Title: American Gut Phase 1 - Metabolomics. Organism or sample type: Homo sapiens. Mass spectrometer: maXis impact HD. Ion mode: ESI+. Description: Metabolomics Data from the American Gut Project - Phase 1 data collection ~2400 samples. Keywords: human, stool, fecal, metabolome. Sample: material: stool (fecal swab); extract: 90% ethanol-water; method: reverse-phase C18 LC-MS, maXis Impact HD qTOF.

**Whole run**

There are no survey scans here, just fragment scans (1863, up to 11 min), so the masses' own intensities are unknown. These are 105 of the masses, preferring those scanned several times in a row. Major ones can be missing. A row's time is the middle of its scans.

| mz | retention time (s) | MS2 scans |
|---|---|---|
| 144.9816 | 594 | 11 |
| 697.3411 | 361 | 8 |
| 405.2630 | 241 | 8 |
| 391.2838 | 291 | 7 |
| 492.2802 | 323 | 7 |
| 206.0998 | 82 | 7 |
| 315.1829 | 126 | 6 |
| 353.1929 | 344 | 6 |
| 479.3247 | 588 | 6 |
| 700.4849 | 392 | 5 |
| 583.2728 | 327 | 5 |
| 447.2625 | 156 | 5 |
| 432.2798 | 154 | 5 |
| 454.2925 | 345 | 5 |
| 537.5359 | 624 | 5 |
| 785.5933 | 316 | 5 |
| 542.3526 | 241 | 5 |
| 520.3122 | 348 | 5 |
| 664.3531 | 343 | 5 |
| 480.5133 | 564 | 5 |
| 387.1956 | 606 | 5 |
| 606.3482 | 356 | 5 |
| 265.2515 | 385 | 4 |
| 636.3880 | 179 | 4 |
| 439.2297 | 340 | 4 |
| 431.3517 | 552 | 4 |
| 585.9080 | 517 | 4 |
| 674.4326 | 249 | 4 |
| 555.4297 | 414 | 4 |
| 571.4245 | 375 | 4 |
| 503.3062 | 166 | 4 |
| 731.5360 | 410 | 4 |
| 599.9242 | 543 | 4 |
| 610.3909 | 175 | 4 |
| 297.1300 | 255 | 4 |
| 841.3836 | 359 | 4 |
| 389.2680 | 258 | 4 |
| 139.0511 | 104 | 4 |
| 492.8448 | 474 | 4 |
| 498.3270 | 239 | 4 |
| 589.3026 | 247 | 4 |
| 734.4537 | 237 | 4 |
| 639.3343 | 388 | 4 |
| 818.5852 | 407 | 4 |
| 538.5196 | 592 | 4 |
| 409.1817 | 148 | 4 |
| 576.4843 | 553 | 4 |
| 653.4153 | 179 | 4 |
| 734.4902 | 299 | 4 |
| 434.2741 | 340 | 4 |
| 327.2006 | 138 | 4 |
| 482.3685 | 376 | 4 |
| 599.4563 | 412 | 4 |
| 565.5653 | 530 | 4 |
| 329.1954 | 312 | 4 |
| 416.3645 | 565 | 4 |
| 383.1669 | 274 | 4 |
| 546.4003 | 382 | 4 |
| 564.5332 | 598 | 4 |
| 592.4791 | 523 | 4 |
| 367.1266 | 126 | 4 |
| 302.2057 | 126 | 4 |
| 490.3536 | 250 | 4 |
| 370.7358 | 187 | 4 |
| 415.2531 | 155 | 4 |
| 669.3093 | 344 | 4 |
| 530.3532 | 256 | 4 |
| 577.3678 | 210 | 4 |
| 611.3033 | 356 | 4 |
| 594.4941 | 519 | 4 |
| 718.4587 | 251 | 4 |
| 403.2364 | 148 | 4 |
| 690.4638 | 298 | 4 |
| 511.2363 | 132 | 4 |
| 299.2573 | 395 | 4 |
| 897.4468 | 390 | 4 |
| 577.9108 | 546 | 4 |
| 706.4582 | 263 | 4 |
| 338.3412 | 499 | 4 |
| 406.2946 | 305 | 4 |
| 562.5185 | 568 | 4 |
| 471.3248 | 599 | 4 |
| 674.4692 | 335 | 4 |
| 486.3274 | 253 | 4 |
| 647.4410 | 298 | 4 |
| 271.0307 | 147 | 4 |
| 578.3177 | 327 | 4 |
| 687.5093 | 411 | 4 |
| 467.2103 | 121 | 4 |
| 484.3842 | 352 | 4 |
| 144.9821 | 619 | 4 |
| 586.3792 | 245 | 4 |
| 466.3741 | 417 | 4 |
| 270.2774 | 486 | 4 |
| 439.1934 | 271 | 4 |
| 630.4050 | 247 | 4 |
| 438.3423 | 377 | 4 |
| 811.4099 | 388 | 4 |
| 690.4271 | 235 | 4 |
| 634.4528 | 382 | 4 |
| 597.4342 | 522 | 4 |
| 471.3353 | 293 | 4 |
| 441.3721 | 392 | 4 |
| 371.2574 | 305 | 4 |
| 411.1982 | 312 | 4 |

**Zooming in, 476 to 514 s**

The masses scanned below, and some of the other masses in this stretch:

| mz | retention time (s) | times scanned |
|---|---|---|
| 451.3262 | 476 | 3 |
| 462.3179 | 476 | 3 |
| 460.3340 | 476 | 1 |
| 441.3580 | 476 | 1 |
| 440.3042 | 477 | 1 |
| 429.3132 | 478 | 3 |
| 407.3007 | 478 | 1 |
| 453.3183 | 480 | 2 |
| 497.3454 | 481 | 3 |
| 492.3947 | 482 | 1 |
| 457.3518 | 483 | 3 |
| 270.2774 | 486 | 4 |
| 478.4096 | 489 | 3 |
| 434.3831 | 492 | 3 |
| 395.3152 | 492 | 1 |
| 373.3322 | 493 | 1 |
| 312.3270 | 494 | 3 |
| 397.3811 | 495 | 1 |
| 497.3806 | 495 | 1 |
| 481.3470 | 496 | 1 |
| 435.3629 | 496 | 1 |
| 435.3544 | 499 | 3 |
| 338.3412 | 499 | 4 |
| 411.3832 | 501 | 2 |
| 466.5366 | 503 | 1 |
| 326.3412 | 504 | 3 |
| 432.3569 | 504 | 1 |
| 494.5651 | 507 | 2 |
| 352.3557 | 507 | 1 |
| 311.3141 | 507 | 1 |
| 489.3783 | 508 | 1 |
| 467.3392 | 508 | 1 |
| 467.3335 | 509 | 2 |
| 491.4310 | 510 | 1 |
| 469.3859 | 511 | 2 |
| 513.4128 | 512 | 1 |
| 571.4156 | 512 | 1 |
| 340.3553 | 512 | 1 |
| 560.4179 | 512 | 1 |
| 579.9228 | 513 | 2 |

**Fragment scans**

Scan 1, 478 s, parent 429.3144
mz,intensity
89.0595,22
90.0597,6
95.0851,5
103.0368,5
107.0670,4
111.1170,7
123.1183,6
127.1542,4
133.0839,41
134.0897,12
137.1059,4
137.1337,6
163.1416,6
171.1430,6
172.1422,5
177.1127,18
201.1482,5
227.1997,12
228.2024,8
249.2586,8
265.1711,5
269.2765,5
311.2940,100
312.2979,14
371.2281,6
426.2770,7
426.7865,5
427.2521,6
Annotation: Fragments with one fitting formula: 111.1170 C8H15+, 89.0595 C4H9O2+. Possible markers: 89.0595 (polyethylene glycol unit).

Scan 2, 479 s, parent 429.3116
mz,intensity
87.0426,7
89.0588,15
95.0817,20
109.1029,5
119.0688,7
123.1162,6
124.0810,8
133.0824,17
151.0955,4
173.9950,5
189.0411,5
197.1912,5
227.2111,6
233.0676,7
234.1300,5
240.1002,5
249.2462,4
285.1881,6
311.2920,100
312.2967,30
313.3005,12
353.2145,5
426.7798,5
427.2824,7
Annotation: Ion formula probably C26H41N2O3+. This scan alone may not settle the call.

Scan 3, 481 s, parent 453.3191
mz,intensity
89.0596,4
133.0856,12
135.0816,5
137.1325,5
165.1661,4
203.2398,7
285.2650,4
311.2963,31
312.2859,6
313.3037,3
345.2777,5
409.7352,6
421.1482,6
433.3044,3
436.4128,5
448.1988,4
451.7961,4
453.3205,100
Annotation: Fragments with one fitting formula: 137.1325 C10H17+, 133.0856 C6H13O3+, 89.0596 C4H9O2+. Possible markers: 133.0856 (polyethylene glycol unit).

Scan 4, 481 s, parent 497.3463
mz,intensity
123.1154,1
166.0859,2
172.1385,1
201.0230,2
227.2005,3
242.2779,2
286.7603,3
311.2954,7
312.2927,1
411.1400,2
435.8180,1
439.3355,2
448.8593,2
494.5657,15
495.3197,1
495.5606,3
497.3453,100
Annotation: Ion formula probably C28H49O7+. This scan alone may not settle the call.

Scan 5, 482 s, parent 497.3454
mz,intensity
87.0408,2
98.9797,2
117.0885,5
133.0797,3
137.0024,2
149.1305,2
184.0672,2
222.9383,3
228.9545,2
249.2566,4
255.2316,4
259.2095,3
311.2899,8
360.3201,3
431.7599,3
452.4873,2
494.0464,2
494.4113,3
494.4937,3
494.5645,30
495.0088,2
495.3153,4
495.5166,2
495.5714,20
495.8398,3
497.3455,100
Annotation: Ion formula probably C28H49O7+. This scan alone may not settle the call.

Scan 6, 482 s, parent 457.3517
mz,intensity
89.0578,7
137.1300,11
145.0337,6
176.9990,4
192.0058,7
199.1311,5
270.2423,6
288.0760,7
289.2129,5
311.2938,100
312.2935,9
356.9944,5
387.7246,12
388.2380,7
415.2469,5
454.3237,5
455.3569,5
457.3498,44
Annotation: Ion formula probably C26H49O6+. This scan alone may not settle the call. (p = 0.88).
Peaks: 457.3498 C26H49O6+ (precursor) | 311.2938 C20H39O2+ | 199.1311 C11H19O3+

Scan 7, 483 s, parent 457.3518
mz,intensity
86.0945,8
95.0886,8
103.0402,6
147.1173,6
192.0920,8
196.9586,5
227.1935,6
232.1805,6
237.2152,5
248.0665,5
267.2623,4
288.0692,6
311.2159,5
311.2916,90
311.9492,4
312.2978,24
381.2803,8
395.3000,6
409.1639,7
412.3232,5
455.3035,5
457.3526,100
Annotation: Ion formula probably C26H49O6+. This scan alone may not settle the call. (p = 0.85).
Peaks: 457.3526 C26H49O6+ (precursor) | 311.2916 C20H39O2+

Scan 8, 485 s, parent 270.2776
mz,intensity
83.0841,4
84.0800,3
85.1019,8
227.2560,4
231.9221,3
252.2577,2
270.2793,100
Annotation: Ion formula probably C17H36NO+. This scan alone may not settle the call.

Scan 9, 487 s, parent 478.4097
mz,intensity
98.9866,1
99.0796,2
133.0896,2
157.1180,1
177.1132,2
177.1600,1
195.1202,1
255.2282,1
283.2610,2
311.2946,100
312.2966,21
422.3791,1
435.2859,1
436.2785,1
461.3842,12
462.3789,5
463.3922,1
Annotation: The ion is C26H56NO6+. Some main peaks are unassigned, so the spectrum may be mixed.

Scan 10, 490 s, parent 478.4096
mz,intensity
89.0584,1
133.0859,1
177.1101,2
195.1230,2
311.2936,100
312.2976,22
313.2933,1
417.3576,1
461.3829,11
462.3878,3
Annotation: The ion is C26H56NO6+. Some main peaks are unassigned, so the spectrum may be mixed.

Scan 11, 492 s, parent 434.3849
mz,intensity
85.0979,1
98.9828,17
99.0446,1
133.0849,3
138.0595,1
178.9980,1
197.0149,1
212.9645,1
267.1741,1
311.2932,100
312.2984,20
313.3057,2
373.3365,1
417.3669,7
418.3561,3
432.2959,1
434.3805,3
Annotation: The ion is C24H52NO5+. Some main peaks are unassigned, so the spectrum may be mixed.

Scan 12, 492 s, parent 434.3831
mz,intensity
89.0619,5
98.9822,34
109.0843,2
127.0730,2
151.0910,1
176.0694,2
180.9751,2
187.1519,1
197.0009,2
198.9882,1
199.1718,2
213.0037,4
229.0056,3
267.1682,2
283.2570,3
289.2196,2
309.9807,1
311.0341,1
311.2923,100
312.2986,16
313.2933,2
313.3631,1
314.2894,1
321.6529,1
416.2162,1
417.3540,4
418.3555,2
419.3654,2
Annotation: The ion is C24H52NO5+. Some main peaks are unassigned, so the spectrum may be mixed.

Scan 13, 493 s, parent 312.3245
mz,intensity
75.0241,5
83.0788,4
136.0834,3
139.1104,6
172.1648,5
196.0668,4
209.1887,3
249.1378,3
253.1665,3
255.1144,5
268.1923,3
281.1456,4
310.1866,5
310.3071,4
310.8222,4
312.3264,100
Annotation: Ion formula probably C20H42NO+. This scan alone may not settle the call.

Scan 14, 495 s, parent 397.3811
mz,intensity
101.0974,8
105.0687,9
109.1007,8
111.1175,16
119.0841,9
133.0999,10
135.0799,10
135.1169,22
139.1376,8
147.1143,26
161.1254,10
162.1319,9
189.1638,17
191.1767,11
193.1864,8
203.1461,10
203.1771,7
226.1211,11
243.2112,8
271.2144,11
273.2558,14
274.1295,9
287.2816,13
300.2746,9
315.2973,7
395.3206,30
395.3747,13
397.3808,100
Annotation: The ion is C29H49+. This scan alone may not settle the call.

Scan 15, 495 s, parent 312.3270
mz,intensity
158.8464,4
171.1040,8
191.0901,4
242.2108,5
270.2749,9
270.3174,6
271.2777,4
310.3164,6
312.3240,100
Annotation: Ion formula probably C20H42NO+. This scan alone may not settle the call.

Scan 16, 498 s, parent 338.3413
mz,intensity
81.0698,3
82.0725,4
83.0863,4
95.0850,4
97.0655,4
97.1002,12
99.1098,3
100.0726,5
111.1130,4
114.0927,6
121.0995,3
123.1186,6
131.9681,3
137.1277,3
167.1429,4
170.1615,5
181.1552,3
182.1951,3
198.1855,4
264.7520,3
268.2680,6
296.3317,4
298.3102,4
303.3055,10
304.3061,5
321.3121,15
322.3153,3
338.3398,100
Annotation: Probably FA 22:1 amide, C22H43NO, as [M+H]+.

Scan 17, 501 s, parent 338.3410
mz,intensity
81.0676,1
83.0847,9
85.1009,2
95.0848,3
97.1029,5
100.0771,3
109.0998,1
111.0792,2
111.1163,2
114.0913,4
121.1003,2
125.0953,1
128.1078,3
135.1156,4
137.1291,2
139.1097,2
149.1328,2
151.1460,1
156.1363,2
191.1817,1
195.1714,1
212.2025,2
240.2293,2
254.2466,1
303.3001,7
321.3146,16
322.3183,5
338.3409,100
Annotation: Probably FA 22:1 amide, C22H43NO, as [M+H]+. (p = 0.77).
Peaks: 338.3409 C22H44NO+ (precursor) | 321.3146 C22H41O+ loss of NH3 | 254.2466 C16H32NO+ loss of C6H12 | 240.2293 C15H30NO+ loss of C7H14 | 135.1156 C10H15+ | 125.0953 C8H13O+ | 121.1003 C9H13+ | 114.0913 C6H12NO+ | 111.1163 C8H15+ | 111.0792 C7H11O+ | 109.0998 C8H13+ | 95.0848 C7H11+ | 85.1009 C6H13+ | 83.0847 C6H11+

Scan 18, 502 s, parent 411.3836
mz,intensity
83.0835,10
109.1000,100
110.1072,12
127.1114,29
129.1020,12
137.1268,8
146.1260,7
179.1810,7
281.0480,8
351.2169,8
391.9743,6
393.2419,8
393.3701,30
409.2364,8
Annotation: Mass differences fit H2O to 393.3701. Candidate ion formulas, none certain: C26H51O3+, score 0.93. If right, neutral C26H50O3, [M+H]+. If C26H51O3+: assigned product ions: 393.3701 C26H49O2+, 127.1114 C8H15O+, 109.1000 C8H13+.

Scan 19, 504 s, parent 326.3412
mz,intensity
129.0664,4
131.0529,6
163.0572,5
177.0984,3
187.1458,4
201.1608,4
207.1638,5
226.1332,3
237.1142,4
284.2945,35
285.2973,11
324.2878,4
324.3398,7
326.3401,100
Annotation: Ion formula probably C21H44NO+.

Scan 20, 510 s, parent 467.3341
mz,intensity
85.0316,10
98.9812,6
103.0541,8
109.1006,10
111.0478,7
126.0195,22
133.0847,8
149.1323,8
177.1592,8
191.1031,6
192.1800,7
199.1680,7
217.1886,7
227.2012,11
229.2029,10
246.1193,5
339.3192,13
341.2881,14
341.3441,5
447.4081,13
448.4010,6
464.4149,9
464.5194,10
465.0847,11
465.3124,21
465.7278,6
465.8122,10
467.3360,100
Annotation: Fragments with one fitting formula: 149.1323 C11H17+, 109.1006 C8H13+, 103.0541 C8H7+.

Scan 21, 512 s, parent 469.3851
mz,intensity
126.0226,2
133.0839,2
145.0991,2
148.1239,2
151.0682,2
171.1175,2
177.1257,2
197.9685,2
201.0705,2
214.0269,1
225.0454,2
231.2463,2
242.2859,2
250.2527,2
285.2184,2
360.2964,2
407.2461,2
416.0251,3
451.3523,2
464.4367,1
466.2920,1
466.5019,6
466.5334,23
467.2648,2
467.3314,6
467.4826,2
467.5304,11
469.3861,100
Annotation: Ion formula probably C26H54NaO5+. This ion alone may not settle the call.

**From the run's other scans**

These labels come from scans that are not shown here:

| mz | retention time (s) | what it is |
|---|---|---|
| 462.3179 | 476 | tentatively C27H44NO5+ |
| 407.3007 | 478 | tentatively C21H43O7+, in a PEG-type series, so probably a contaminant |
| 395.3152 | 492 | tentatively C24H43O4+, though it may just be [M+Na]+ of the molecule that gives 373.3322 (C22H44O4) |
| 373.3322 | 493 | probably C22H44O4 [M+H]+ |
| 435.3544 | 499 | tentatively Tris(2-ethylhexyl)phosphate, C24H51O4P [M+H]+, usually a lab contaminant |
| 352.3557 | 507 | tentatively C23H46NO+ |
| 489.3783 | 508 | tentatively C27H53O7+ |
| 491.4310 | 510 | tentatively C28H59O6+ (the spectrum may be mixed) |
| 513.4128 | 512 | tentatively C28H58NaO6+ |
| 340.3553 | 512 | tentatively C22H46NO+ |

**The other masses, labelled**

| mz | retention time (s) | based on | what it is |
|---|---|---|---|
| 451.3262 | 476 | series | probably an ethoxylated polymer, one of a series 44.026 Da apart in neutral mass |
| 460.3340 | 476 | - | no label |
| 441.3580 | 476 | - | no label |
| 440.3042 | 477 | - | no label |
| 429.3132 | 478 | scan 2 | tentatively C26H41N2O3+ |
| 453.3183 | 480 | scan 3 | no label |
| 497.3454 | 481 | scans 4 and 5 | tentatively C28H49O7+ |
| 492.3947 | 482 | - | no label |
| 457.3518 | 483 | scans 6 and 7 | tentatively C26H49O6+ |
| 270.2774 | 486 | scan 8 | tentatively C17H36NO+ |
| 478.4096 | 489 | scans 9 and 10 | probably C26H56NO6+ (the spectrum may be mixed) |
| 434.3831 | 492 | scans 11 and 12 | probably C24H52NO5+ (the spectrum may be mixed) |
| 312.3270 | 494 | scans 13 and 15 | tentatively C20H42NO+ |
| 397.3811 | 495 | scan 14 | probably C29H49+ |
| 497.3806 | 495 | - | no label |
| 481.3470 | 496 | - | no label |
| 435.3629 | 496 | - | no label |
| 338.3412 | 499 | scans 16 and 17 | likely FA 22:1 amide, C22H43NO [M+H]+, usually a lab contaminant |
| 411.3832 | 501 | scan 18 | no label |
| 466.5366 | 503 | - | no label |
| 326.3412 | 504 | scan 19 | tentatively C21H44NO+ |
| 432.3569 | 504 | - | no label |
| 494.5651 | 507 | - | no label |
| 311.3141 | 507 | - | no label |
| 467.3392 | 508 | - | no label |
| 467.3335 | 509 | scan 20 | no label |
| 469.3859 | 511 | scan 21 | tentatively C26H54NaO5+ |
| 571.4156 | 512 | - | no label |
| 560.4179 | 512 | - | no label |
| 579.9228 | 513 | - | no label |